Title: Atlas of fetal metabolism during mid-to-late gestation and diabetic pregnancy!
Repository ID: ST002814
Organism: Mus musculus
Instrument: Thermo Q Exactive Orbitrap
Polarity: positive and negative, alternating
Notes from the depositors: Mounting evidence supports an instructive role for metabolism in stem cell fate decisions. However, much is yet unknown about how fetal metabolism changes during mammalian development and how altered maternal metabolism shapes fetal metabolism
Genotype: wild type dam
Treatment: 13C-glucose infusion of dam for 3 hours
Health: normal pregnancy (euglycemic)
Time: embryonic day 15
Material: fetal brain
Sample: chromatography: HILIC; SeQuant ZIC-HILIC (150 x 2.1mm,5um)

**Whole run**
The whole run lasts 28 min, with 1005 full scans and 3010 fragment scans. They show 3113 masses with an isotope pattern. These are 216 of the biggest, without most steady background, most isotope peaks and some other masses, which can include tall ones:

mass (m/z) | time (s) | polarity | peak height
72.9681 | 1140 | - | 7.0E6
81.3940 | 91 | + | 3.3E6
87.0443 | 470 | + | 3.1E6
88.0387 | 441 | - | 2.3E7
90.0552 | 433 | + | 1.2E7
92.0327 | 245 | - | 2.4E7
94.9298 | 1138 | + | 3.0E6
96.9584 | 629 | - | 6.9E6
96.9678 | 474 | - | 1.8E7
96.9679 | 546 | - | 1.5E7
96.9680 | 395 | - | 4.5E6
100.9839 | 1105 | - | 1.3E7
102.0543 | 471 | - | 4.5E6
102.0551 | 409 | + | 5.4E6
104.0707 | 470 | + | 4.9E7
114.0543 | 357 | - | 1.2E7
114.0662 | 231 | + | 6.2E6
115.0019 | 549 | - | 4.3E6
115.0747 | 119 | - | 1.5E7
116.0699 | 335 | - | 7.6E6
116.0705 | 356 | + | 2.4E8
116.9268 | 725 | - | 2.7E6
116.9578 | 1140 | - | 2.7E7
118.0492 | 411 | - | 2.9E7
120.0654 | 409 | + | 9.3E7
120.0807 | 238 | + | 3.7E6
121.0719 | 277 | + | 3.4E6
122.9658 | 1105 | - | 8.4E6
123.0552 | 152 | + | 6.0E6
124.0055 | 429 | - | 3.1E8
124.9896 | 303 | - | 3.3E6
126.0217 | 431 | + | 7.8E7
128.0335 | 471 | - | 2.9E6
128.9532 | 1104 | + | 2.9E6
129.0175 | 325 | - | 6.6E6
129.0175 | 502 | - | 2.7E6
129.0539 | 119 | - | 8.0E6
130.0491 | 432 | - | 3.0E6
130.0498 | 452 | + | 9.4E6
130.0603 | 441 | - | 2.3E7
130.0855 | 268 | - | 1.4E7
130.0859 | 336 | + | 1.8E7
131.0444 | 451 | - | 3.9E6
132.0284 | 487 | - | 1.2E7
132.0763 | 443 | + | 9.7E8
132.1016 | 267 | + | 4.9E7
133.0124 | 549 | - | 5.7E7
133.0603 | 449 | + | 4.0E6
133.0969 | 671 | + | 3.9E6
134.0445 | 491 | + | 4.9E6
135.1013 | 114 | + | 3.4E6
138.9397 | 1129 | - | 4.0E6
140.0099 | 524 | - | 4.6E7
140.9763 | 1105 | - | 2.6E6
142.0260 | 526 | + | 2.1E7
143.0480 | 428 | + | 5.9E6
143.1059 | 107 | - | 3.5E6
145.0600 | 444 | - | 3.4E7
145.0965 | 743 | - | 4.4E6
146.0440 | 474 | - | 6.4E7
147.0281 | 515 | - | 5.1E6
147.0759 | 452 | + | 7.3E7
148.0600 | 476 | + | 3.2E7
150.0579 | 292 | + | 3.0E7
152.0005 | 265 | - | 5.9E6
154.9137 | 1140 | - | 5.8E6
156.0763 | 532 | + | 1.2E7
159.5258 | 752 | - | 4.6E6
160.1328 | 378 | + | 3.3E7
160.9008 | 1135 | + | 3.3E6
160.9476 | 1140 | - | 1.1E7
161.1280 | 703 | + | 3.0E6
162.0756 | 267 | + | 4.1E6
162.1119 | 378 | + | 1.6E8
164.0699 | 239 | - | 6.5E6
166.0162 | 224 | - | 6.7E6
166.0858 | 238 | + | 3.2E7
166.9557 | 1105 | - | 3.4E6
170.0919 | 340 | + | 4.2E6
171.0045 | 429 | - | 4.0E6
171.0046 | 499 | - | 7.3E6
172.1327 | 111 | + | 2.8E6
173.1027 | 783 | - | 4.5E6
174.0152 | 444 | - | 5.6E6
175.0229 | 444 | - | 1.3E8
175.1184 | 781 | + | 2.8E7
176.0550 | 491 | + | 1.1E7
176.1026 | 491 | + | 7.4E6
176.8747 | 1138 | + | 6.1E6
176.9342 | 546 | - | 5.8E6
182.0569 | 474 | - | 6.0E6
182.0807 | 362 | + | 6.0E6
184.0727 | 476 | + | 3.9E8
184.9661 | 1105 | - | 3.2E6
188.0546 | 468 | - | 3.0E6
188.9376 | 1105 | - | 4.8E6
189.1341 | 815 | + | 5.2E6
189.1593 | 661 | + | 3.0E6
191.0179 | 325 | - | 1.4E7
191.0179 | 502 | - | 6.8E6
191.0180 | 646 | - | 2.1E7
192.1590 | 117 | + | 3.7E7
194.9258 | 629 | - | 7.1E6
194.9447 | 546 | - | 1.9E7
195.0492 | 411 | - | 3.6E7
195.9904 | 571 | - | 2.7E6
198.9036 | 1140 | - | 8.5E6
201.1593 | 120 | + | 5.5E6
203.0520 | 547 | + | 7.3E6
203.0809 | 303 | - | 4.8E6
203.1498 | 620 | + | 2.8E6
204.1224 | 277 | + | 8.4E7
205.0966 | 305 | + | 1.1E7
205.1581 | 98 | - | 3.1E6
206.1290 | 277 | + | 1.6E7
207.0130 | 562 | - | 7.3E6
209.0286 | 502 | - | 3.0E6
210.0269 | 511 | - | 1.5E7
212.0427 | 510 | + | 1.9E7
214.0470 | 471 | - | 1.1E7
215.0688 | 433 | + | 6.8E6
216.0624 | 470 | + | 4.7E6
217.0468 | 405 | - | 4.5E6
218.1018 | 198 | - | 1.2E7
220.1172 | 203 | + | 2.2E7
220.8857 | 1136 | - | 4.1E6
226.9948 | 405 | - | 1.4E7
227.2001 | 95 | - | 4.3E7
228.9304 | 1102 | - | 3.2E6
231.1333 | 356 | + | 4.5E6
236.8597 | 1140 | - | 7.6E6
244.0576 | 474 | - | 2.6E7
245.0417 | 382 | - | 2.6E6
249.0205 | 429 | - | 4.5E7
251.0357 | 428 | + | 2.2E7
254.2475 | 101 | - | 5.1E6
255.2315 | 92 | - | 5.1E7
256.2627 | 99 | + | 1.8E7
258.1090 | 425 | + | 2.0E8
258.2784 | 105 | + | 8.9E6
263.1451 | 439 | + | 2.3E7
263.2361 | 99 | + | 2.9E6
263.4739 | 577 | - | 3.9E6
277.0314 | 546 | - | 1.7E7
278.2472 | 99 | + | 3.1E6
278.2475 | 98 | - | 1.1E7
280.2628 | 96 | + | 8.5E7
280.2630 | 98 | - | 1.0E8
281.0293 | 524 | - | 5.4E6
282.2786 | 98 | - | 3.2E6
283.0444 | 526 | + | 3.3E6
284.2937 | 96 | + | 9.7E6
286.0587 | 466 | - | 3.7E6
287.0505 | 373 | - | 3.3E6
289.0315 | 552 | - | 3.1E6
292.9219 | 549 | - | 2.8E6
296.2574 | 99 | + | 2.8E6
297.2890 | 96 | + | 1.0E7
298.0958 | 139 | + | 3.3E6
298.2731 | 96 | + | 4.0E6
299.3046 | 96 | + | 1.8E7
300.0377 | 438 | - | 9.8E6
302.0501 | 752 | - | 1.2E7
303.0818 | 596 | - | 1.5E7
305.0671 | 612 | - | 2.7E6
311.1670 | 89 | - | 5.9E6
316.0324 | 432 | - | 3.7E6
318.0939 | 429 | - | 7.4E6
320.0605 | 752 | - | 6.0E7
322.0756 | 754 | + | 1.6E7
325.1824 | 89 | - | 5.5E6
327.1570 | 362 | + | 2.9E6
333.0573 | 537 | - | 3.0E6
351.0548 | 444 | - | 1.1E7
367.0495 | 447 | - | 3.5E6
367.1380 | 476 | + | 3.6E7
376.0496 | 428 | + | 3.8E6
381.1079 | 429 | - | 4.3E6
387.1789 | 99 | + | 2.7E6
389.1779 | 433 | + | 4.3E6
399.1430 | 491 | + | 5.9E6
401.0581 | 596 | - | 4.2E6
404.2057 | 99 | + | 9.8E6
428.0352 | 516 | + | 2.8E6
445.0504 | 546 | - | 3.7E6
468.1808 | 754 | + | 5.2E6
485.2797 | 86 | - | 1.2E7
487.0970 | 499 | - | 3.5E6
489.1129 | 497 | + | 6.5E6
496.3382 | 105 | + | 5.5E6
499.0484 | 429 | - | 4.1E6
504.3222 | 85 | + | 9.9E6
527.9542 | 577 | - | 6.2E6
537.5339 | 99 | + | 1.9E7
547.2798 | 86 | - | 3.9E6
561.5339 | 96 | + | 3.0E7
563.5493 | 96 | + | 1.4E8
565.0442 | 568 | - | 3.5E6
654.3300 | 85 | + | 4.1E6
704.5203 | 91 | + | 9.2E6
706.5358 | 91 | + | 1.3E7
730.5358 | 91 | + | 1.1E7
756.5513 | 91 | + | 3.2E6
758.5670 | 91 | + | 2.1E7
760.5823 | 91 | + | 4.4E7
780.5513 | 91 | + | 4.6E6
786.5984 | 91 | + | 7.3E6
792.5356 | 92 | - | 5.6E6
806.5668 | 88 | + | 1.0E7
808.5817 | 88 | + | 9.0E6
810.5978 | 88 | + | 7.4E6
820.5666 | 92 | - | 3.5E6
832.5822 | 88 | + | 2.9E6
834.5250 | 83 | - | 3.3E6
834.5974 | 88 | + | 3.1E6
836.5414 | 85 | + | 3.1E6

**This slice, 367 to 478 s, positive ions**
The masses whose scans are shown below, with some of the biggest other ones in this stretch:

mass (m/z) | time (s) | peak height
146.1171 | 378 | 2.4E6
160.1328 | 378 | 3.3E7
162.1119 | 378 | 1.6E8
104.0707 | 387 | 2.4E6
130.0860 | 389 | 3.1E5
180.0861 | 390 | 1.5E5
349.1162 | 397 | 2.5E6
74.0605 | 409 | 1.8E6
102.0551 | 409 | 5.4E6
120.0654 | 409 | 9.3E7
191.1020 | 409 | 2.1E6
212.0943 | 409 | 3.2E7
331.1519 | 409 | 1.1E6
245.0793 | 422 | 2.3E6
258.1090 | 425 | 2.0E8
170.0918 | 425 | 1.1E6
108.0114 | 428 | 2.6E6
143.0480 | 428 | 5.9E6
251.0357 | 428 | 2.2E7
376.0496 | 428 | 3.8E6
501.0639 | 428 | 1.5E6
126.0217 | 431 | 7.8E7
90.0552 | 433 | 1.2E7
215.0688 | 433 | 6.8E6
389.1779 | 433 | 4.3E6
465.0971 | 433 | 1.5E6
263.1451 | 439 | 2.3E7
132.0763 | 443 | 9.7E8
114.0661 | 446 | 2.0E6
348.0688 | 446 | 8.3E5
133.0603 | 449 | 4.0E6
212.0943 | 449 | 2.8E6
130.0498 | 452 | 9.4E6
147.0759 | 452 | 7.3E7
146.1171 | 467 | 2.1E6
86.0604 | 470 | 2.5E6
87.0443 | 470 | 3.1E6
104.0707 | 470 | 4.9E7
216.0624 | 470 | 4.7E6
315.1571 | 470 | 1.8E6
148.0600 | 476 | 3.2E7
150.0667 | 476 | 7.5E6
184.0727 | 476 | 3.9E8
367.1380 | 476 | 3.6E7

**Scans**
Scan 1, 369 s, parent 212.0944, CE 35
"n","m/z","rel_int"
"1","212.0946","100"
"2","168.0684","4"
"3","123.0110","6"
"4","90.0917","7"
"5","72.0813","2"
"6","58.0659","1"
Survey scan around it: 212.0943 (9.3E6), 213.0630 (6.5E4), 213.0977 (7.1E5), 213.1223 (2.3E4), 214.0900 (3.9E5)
Composition C7H18NO4S+; not identified further. Confidence 1.00. Likely class: Organic sulfonic acids and derivatives.
Fragment ions:
  212.0946: C7H18NO4S+ precursor
  168.0684: C5H14NO3S+
  123.0110: C3H7O3S+
  90.0917: C4H12NO+
  72.0813: C4H10N+
  58.0659: C3H8N+

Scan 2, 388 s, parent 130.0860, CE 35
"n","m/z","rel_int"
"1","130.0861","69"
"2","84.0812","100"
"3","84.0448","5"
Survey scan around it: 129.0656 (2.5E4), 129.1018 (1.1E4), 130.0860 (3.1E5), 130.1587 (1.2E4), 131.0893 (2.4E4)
Composition C6H12NO2+; not identified further. Confidence 1.00.
Fragment ions:
  130.0861: C6H12NO2+ precursor
  84.0812: C5H10N+
  84.0448: C4H6NO+

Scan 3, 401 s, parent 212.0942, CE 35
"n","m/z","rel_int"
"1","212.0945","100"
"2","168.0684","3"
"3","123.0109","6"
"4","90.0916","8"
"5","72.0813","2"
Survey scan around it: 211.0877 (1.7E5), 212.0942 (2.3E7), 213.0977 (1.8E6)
Composition C7H18NO4S+; not identified further. Confidence 1.00. Likely class: Organic sulfonic acids and derivatives.
Fragment ions:
  212.0945: C7H18NO4S+ precursor
  168.0684: C5H14NO3S+
  123.0109: C3H7O3S+
  90.0916: C4H12NO+
  72.0813: C4H10N+

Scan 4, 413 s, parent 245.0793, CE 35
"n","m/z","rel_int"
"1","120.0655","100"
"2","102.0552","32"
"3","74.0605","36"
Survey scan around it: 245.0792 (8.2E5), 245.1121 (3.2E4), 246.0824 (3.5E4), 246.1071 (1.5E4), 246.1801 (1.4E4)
Small ions: 120.0655 C4H10NO3+, 102.0552 C4H8NO2+, 74.0605 C3H8NO+. Formula candidates: C6H17N2O6S+, score 0.27; C8H14N4O3P+, score 0.11. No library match.

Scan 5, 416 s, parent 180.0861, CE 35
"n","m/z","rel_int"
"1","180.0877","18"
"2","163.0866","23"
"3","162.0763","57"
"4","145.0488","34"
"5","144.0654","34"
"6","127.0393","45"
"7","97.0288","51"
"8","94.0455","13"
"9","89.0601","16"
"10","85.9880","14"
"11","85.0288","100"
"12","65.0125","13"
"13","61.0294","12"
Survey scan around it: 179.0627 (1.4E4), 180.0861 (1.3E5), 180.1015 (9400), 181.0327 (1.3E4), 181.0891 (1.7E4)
Likely formula C6H13NO5 ([M+H]+, ion C6H14NO5+). Confidence 0.78. Likely class: Organooxygen compounds.
Candidates for C6H13NO5 [M+H]+, with the chance of each:
  2-amino-6-(hydroxymethyl)oxane-3,4,5-triol, NC1OC(CO)C(O)C(O)C1O (25%)
  Glucosamine, NC1C(O)OC(CO)C(O)C1O (13%)
  3-amino-3-deoxy-glucopyranose, NC1C(O)C(O)OC(CO)C1O (8%)
  6-(aminomethyl)oxane-2,3,4,5-tetrol, NCC1OC(O)C(O)C(O)C1O (5%)
  2-[amino(hydroxy)methyl]-5-(hydroxymethyl)oxolane-3,4-diol, NC(O)C1OC(CO)C(O)C1O (4%)
  not listed (45%)
Fragment ions:
  180.0877: C6H14NO5+ precursor
  162.0763: C6H12NO4+
  145.0488: C6H9O4+
  144.0654: C6H10NO3+
  127.0393: C6H7O3+
  97.0288: C5H5O2+
  89.0601: C4H9O2+
  85.9880: C2NO3+
  85.0288: C4H5O2+
  61.0294: C2H5O2+

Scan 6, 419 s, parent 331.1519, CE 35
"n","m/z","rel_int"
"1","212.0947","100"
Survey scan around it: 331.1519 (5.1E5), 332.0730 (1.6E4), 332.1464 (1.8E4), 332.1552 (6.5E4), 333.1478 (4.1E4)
Tentative composition C19H23O5+. This ion alone may not settle the call. Some main peaks are unassigned, so the spectrum may be mixed.

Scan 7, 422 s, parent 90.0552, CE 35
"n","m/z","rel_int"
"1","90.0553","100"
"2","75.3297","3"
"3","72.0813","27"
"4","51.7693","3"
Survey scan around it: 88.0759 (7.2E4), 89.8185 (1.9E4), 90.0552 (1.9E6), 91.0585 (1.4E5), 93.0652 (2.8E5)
Composition C3H8NO2+; not identified further. This scan alone may not settle the call.

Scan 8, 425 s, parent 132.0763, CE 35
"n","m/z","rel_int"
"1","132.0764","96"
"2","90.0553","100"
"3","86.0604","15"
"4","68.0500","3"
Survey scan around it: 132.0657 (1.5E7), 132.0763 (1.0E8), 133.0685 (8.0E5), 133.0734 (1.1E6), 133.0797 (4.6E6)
[M+H]+ of C4H9N3O2; a weak lead is Creatine, CN(CC(=O)O)C(=N)N or something close to it. Confidence 0.64. Likely class: Carboxylic acids and derivatives.
Candidates for C4H9N3O2 [M+H]+, with the chance of each:
  Creatine, CN(CC(=O)O)C(=N)N (43%)
  not listed (57%)
Fragment ions:
  132.0764: C4H10N3O2+ precursor
  90.0553: C3H8NO2+

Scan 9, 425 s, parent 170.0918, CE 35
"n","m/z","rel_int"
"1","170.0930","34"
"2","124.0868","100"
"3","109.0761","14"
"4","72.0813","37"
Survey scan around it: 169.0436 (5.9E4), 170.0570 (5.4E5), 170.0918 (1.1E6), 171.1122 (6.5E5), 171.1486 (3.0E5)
[M+H]+ of C7H11N3O2, probably 1-Methyl-L-histidine, Cn1cnc(CC(N)C(=O)O)c1. Confidence 0.78. Likely class: Carboxylic acids and derivatives.
Candidates for C7H11N3O2 [M+H]+, with the chance of each:
  1-Methyl-L-histidine, Cn1cnc(CC(N)C(=O)O)c1 (78%)
  3-methylhistidine, Cn1cncc1CC(N)C(=O)O (4%)
  not listed (18%)
Fragment ions:
  170.0930: C7H12N3O2+ precursor
  124.0868: C6H10N3+
  109.0761: C6H9N2+
  72.0813: C4H10N+

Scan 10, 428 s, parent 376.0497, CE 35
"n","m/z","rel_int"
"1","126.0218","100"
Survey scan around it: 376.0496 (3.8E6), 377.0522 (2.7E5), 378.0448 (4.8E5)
Formula candidates: C12H15N3O9P+, score 0.11. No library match.

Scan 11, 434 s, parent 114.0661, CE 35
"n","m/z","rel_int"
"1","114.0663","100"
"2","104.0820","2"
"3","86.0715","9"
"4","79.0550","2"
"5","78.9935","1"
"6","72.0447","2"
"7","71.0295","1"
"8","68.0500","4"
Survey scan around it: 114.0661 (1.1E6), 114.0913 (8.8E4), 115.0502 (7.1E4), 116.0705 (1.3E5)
[M+H]+ of C4H7N3O; a weak lead is Creatinine, CN1CC(=O)NC1=N or something close to it. Confidence 0.52.
Candidates, with the chance of each:
  Creatinine, CN1CC(=O)NC1=N as [M+H]+ (28%)
  Creatine, CN(CC(=O)O)C(=N)N as [M+H-H2O]+ (12%)
  not listed (60%)
Fragment ions:
  114.0663: C4H8N3O+ precursor
  86.0715: C3H8N3+
  72.0447: C3H6NO+

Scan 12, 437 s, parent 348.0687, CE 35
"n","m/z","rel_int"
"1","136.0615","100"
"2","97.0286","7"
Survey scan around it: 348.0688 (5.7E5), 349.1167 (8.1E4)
[M+H]+ of C10H14N5O7P, probably adenosine 5'-monophosphate, Nc1ncnc2c1ncn2C1OC(COP(=O)(O)O)C(O)C1O. Confidence 0.78. Likely class: Purine nucleotides.
Candidates for C10H14N5O7P [M+H]+, with the chance of each:
  adenosine 5'-monophosphate, Nc1ncnc2c1ncn2C1OC(COP(=O)(O)O)C(O)C1O (78%)
  2'-Adenylic acid, Nc1ncnc2c1ncn2C1OC(CO)C(O)C1OP(=O)(O)O (4%)
  not listed (18%)
Fragment ions:
  97.0286: C5H5O2+

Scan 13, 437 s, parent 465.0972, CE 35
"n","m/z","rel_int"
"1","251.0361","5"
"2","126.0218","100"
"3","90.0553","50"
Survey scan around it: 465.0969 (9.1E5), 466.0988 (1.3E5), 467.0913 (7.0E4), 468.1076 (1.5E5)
Small ions: 90.0553 C3H8NO2+. Formula candidates: C13H23N4NaO11P+, score 0.38. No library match.

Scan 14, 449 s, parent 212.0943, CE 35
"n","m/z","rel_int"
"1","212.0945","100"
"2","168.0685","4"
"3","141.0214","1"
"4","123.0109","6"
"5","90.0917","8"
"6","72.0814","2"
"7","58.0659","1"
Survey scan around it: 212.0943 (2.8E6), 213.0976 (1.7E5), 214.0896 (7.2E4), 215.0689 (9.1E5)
Composition C7H18NO4S+; not identified further. Confidence 1.00. Likely class: Organic sulfonic acids and derivatives.
Fragment ions:
  212.0945: C7H18NO4S+ precursor
  168.0685: C5H14NO3S+
  141.0214: C3H9O4S+
  123.0109: C3H7O3S+
  90.0917: C4H12NO+
  72.0814: C4H10N+
  58.0659: C3H8N+

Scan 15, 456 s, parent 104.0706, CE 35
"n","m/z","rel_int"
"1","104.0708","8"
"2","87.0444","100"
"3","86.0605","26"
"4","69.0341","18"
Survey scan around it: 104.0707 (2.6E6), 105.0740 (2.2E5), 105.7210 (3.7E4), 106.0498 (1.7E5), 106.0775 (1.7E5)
[M+H]+ of C4H9NO2, probably gamma-Aminobutyric acid, NCCCC(=O)O. Confidence 0.75.
Candidates for C4H9NO2 [M+H]+, with the chance of each:
  gamma-Aminobutyric acid, NCCCC(=O)O (75%)
  not listed (25%)
Fragment ions:
  104.0708: C4H10NO2+ precursor
  87.0444: C4H7O2+
  86.0605: C4H8NO+
  69.0341: C4H5O+

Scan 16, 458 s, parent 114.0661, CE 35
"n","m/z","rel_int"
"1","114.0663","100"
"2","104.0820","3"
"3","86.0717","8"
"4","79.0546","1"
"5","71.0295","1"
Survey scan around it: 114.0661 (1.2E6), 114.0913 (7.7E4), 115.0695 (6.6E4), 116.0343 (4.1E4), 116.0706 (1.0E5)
[M+H]+ of C4H7N3O; best candidate, uncertain: Creatinine, CN1CC(=O)NC1=N. Confidence 0.53.
Candidates, with the chance of each:
  Creatinine, CN1CC(=O)NC1=N as [M+H]+ (53%)
  Creatine, CN(CC(=O)O)C(=N)N as [M+H-H2O]+ (12%)
  not listed (35%)
Fragment ions:
  114.0663: C4H8N3O+ precursor
  86.0717: C3H8N3+

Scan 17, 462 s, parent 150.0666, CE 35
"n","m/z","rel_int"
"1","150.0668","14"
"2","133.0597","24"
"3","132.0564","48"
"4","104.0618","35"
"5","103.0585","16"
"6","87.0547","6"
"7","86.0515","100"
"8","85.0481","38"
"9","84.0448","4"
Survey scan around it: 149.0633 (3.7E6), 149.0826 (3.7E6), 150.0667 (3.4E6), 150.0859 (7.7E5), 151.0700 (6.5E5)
Composition C5H10NO4+; not identified further. The selected precursor is its M+2 isotope peak.

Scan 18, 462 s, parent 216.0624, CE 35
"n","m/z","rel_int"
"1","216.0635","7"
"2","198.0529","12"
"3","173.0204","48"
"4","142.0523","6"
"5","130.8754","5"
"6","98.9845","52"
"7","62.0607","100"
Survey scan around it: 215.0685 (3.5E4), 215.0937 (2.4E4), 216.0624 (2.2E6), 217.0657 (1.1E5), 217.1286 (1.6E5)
[M+H]+ of C5H14NO6P, probably glycerol-3-phosphoethanolamine, NCCOP(=O)(O)OCC(O)CO. Confidence 0.87. Likely class: Glycerophospholipids.
Candidates for C5H14NO6P [M+H]+, with the chance of each:
  glycerol-3-phosphoethanolamine, NCCOP(=O)(O)OCC(O)CO (87%)
  not listed (13%)
Fragment ions:
  216.0635: C5H15NO6P+ precursor
  198.0529: C5H13NO5P+
  173.0204: C3H10O6P+
  98.9845: H4O4P+
  62.0607: C2H8NO+

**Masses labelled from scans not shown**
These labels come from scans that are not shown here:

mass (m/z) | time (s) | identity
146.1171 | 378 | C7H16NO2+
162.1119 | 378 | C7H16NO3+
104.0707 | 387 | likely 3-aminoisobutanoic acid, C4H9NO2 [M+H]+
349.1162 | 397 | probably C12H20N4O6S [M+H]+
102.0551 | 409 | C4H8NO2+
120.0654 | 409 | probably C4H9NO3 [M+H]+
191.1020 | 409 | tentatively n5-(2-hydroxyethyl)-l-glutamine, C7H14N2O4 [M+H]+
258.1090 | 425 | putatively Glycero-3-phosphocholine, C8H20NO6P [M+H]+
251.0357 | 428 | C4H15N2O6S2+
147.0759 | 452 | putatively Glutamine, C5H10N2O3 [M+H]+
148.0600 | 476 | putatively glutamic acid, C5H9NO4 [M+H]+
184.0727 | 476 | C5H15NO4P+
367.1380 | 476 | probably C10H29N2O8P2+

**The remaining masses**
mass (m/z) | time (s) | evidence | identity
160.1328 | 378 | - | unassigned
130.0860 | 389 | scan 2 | C6H12NO2+
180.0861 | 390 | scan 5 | probably C6H13NO5 [M+H]+
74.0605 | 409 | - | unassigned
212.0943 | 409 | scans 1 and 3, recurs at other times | C7H18NO4S+ (perhaps background, or a peak's tail)
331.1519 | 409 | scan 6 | tentatively C19H23O5+ (the spectrum may be mixed)
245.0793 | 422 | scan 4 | unassigned
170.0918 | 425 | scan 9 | likely 1-Methyl-L-histidine, C7H11N3O2 [M+H]+
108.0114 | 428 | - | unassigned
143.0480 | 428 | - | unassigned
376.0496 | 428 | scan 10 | unassigned
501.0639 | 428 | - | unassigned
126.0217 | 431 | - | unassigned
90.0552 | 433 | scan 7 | probably C3H8NO2+
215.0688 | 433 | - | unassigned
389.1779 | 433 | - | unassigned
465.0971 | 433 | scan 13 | unassigned
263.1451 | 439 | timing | probably [2M+H]+ of the molecule that gives 132.0763 (tentatively Creatine or an isomer)
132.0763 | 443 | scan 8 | tentatively Creatine or an isomer, C4H9N3O2 [M+H]+
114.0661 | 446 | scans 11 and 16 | tentatively Creatinine or an isomer, C4H7N3O [M+H]+
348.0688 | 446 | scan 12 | likely adenosine 5'-monophosphate, C10H14N5O7P [M+H]+
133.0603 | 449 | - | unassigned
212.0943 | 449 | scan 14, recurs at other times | C7H18NO4S+ (perhaps background, or a peak's tail)
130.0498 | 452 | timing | probably [M+H-NH3]+ of the molecule that gives 147.0759 (putatively Glutamine)
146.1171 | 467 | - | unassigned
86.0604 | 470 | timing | probably [M+H-H2O]+ of the molecule that gives 104.0707 (likely gamma-Aminobutyric acid)
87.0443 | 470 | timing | probably [M+H-NH3]+ of the molecule that gives 104.0707 (likely gamma-Aminobutyric acid)
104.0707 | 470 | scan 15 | likely gamma-Aminobutyric acid, C4H9NO2 [M+H]+
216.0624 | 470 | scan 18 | likely glycerol-3-phosphoethanolamine, C5H14NO6P [M+H]+
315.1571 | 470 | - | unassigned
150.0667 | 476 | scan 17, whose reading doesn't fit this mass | unassigned

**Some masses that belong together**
- At 443 s, 2 masses probably come from one molecule, tentatively Creatine or an isomer (C4H9N3O2): 132.0763 [M+H]+ and 263.1451 [2M+H]+.
- At 452 s, 2 masses probably come from one molecule, putatively Glutamine (C5H10N2O3): 147.0759 [M+H]+ and 130.0498 [M+H-NH3]+.
- At 470 s, 3 masses probably come from one molecule, likely gamma-Aminobutyric acid (C4H9NO2): 104.0707 [M+H]+, 86.0604 [M+H-H2O]+ and 87.0443 [M+H-NH3]+.